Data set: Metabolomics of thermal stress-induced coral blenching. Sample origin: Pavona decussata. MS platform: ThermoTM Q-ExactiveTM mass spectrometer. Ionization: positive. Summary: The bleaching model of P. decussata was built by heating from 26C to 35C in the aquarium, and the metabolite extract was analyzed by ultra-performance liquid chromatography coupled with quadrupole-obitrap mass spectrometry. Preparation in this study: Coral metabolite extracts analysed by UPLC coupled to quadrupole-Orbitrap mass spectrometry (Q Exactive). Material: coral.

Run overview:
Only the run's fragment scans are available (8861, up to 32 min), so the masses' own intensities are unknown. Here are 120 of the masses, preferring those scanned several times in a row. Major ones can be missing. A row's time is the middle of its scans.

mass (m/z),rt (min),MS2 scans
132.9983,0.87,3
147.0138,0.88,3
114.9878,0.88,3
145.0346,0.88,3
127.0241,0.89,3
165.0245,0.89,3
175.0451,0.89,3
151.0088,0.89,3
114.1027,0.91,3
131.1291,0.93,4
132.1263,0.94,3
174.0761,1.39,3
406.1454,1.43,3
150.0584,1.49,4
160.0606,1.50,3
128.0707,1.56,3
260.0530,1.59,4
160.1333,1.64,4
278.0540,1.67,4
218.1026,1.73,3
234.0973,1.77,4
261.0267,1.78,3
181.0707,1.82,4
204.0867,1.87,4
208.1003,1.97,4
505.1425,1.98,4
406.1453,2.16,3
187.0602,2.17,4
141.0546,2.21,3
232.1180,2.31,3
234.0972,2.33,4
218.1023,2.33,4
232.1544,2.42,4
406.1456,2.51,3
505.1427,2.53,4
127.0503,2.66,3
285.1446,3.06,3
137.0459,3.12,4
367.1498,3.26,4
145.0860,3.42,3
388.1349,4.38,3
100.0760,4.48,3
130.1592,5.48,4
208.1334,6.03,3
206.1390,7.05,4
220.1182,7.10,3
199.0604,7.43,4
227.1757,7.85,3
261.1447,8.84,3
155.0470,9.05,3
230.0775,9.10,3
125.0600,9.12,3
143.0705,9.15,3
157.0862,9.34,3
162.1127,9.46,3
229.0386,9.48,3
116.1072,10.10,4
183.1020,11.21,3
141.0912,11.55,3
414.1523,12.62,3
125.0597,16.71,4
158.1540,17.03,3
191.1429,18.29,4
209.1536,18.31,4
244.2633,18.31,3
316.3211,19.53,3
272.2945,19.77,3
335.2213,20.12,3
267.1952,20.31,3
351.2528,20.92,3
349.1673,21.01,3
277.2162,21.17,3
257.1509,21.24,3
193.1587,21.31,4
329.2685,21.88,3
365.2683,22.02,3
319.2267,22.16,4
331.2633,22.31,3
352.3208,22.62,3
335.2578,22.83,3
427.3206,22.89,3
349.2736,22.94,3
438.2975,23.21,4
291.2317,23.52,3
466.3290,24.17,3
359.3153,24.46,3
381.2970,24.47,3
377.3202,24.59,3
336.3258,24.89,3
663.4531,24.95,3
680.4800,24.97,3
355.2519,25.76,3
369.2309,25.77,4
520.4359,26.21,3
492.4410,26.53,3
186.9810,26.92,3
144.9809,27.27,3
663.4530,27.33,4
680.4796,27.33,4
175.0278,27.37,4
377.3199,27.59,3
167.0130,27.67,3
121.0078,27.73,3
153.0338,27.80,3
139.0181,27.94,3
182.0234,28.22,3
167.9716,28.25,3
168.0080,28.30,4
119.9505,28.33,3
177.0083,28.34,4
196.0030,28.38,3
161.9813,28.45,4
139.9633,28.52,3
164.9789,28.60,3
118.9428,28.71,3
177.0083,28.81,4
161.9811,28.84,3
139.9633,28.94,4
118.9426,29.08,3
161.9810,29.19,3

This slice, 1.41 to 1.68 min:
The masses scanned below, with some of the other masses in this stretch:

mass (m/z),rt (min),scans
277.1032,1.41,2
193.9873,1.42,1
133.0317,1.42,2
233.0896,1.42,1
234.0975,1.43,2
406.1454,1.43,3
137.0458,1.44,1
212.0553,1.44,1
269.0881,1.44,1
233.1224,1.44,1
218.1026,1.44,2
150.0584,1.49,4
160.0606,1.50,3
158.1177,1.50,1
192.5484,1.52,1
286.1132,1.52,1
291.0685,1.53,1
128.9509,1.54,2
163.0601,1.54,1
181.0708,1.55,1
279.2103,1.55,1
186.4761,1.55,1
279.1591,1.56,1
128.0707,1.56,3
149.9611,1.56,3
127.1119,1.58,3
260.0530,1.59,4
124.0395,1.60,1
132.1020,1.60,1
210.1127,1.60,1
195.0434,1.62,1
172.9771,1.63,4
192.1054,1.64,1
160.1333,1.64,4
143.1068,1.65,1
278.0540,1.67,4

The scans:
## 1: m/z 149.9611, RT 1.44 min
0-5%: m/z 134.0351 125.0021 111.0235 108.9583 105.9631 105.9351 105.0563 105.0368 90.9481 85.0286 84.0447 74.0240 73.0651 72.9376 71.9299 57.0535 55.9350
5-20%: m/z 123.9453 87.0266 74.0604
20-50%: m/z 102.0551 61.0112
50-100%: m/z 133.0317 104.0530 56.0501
Unassigned.

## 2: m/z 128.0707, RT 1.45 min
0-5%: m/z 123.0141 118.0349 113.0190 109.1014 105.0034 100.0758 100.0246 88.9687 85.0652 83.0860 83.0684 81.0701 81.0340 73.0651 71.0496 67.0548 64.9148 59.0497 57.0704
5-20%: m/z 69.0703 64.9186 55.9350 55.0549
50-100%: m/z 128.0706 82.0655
Composition C6H10NO2+; not identified further. (p = 0.99). Likely class: Carboxylic acids and derivatives.
Candidates for C6H9NO2 [M+H]+, with the chance of each: 2,3,4,5-tetrahydropyridine-2-carboxylic acid, O=C(O)C1CCCC=N1 0.14; 4-methyl-2,3-dihydro-1H-pyrrole-2-carboxylic acid, CC1=CNC(C(=O)O)C1 0.13; other 0.73
Peak assignments: m/z 55.0549 C4H7+ (C2H3NO2 lost); m/z 69.0703 C5H9+ (CHNO2 lost); m/z 82.0655 C5H8N+ (CH2O2 lost); m/z 100.0758 C5H10NO+ (CO lost); m/z 128.0706 precursor

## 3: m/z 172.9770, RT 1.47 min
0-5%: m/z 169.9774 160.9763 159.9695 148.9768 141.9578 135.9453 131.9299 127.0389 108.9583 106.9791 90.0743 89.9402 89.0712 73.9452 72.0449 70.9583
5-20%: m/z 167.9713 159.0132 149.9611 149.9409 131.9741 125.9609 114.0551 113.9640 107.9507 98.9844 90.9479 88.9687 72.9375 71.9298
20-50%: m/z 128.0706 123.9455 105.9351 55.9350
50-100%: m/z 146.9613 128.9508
Reads as inorganic or metal-containing ion. (p = 0.80)

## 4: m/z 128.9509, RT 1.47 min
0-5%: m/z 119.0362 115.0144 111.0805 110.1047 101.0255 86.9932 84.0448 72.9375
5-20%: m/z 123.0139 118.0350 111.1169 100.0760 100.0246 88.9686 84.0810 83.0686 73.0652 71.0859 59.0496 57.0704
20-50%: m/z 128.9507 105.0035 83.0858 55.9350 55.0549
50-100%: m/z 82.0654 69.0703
Tentative composition C2H3Cl2O2+. This spectrum alone may not be enough to confirm it. Some main peaks are unassigned, so the spectrum may be mixed.

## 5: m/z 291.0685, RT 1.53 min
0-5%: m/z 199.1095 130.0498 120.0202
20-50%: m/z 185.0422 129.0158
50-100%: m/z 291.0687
C9H16NaO9+; most likely C9H16O9 as [M+Na]+. No structure assigned. (p = 0.88).
Peak assignments: m/z 129.0158 C3H6NaO4+; m/z 185.0422 C6H10NaO5+; m/z 291.0687 precursor

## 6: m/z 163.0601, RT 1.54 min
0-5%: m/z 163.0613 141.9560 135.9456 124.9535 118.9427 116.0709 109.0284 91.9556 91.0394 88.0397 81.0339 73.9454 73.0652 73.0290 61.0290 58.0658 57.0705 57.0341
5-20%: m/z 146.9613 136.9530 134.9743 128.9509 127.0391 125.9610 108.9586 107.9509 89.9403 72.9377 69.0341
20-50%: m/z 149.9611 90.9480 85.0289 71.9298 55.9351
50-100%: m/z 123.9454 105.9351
Reads as inorganic or metal-containing ion. (p = 0.80)

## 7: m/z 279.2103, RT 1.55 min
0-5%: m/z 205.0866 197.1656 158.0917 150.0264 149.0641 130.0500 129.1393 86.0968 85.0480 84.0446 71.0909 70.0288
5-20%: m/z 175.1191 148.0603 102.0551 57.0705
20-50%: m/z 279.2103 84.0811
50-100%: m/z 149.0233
Small ions: 57.0705 C4H9+.

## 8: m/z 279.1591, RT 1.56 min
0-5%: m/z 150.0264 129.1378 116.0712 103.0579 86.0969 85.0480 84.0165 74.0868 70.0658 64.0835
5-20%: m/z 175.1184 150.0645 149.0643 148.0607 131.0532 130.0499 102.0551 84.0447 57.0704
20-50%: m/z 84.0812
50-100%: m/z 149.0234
Small ions: 102.0551 C4H8NO2+, 84.0812 C5H10N+, 84.0447 C4H6NO+, 57.0704 C4H9+. Often a marker: 84.0812 (lysine or pipecolate immonium); isomers are possible.

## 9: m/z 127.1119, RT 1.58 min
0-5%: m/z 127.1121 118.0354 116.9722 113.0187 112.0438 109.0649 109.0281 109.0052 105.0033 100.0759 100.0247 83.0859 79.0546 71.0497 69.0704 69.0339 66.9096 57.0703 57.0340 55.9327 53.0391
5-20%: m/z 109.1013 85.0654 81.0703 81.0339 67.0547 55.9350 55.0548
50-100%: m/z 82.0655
C8H15O+; most likely C8H14O as [M+H]+. No structure assigned. Some main peaks are unassigned, so the spectrum may be mixed.

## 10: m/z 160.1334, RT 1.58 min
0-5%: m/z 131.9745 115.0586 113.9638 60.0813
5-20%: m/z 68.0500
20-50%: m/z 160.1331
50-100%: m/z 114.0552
Tentative composition C8H18NO2+. Some main peaks are unassigned, so the spectrum may be mixed.

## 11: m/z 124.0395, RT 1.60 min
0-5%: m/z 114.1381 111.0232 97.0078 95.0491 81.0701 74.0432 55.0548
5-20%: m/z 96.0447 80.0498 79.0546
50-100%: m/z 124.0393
Tentatively nicotinic acid, O=C(O)c1cccnc1 (C6H5NO2, [M+H]+). (p = 0.56). Likely class: Pyridines and derivatives. This scan alone may not settle the call.
Candidates for C6H5NO2 [M+H]+, with the chance of each: nicotinic acid, O=C(O)c1cccnc1 0.56; Isonicotinic acid, O=C(O)c1ccncc1 0.09; 1,4-dihydrofuro[3,4-b]pyrrol-6-one, O=C1OCc2cc[nH]c21 0.04; other 0.31
Peak assignments: m/z 80.0498 C5H6N+ (CO2 lost); m/z 96.0447 C5H6NO+ (CO lost); m/z 124.0393 precursor

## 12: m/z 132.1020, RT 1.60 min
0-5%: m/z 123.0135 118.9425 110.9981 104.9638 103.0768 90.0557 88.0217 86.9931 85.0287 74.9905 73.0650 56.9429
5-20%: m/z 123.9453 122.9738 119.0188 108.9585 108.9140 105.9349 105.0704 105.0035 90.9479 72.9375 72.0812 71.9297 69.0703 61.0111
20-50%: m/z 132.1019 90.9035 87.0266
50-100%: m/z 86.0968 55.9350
C6H14NO2+; most likely C6H13NO2 as [M+H]+. No structure assigned. Some main peaks are unassigned, so the spectrum may be mixed.

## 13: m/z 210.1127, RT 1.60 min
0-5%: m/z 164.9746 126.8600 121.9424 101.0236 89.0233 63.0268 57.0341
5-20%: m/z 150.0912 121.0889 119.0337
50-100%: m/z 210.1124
C11H16NO3+; most likely C11H15NO3 as [M+H]+. No structure assigned. (p = 0.86).
Peak assignments: m/z 57.0341 C3H5O+; m/z 89.0233 C3H5O3+; m/z 101.0236 C4H5O3+; m/z 121.0889 C8H11N+•; m/z 150.0912 C9H12NO+ (C2H4O2 lost); m/z 210.1124 precursor

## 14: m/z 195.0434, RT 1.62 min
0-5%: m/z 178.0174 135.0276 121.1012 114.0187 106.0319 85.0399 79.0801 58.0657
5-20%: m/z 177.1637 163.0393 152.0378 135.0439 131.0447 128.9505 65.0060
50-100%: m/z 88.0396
C5H11N2O4S+; most likely C5H10N2O4S as [M+H]+. No structure assigned. (p = 0.98).
Candidates for C5H10N2O4S [M+H]+, with the chance of each: C[S+]([O-])CC(NC(N)=O)C(=O)O (in silico) 0.23; other 0.77
Peak assignments: m/z 65.0060 CH5OS+; m/z 88.0396 C3H6NO2+; m/z 106.0319 C3H8NOS+ (C2H3NO3 lost); m/z 131.0447 C4H7N2O3+ (CH4OS lost); m/z 152.0378 C4H10NO3S+ (HNCO lost)

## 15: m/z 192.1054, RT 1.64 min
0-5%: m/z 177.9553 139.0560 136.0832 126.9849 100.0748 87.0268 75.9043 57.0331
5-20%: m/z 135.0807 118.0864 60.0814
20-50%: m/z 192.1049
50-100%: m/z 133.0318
Composition C8H18NO2S+; not identified further. (p = 0.97).
Candidates for C8H18NO2S [M]+, with the chance of each: [(1S)-1-carboxy-3-methylsulfanylpropyl]-trimethylazanium, CSCCC(C(=O)O)[N+](C)(C)C 0.48; other 0.52
Peak assignments: m/z 60.0814 C3H10N+; m/z 118.0864 C5H12NO2+ (C3H6S lost); m/z 133.0318 C5H9O2S+ (C3H9N lost); m/z 192.1049 precursor

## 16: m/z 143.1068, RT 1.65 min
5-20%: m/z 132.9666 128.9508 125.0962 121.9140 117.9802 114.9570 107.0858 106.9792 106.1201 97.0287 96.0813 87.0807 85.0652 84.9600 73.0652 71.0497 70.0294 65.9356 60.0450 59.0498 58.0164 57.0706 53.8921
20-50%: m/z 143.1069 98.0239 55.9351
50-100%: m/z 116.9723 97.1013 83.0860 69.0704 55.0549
C8H15O2+; most likely C8H14O2 as [M+H]+. No structure assigned. (p = 0.73).
Peak assignments: m/z 55.0549 C4H7+ (C4H8O2 lost); m/z 57.0706 C4H9+ (C4H6O2 lost); m/z 59.0498 C3H7O+ (C5H8O lost); m/z 69.0704 C5H9+ (C3H6O2 lost); m/z 71.0497 C4H7O+ (C4H8O lost); m/z 73.0652 C4H9O+ (C4H6O lost); m/z 83.0860 C6H11+ (C2H4O2 lost); m/z 85.0652 C5H9O+ (C3H6O lost); m/z 87.0807 C5H11O+ (C3H4O lost); m/z 97.1013 C7H13+ (CH2O2 lost); m/z 107.0858 C8H11+ (2 H2O lost); m/z 125.0962 C8H13O+ (H2O lost); m/z 143.1069 precursor

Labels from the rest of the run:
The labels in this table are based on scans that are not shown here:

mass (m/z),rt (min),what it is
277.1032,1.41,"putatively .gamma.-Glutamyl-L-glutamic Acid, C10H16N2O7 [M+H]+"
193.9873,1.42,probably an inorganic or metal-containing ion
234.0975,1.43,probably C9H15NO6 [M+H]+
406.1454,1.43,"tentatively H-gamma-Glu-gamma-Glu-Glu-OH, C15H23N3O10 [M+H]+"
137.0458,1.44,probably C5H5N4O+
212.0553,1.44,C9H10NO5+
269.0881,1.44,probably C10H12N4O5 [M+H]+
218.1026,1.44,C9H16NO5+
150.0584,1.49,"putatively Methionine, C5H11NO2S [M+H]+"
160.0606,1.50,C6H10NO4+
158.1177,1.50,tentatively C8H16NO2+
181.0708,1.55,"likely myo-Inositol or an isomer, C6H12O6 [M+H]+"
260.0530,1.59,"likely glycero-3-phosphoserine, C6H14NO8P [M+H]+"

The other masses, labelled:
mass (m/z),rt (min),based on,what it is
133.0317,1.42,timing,probably [M+H-NH3]+ of the molecule that gives 150.0584 (putatively Methionine)
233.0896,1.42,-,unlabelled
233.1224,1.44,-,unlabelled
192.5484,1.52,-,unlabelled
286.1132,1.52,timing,probably [M+NH4]+ of the molecule that gives 291.0685 (C9H16O9)
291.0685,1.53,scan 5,probably C9H16O9 [M+Na]+
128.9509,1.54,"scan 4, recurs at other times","tentatively C2H3Cl2O2+ (the spectrum may be mixed) (perhaps background, or a peak's tail)"
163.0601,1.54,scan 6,probably an inorganic or metal-containing ion
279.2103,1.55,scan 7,unlabelled
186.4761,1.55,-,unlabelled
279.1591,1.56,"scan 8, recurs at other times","unlabelled (perhaps background, or a peak's tail)"
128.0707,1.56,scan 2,C6H10NO2+
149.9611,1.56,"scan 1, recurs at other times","unlabelled (perhaps background, or a peak's tail)"
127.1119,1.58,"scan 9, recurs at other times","probably C8H14O [M+H]+ (the spectrum may be mixed) (perhaps background, or a peak's tail)"
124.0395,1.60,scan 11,"tentatively nicotinic acid, C6H5NO2 [M+H]+"
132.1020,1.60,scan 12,probably C6H13NO2 [M+H]+ (the spectrum may be mixed)
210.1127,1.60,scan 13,probably C11H15NO3 [M+H]+
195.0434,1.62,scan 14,probably C5H10N2O4S [M+H]+
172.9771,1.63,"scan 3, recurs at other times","probably an inorganic or metal-containing ion (perhaps background, or a peak's tail)"
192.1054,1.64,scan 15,C8H18NO2S+
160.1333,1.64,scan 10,tentatively C8H18NO2+ (the spectrum may be mixed)
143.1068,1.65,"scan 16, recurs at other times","probably C8H14O2 [M+H]+ (perhaps background, or a peak's tail)"
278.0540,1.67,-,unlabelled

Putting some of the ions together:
- At 1.49 min, 2 masses probably come from one molecule, putatively Methionine (C5H11NO2S): 150.0584 [M+H]+ and 133.0317 [M+H-NH3]+.
- At 1.53 min, 2 masses probably come from one molecule, C9H16O9: 291.0685 [M+Na]+ and 286.1132 [M+NH4]+.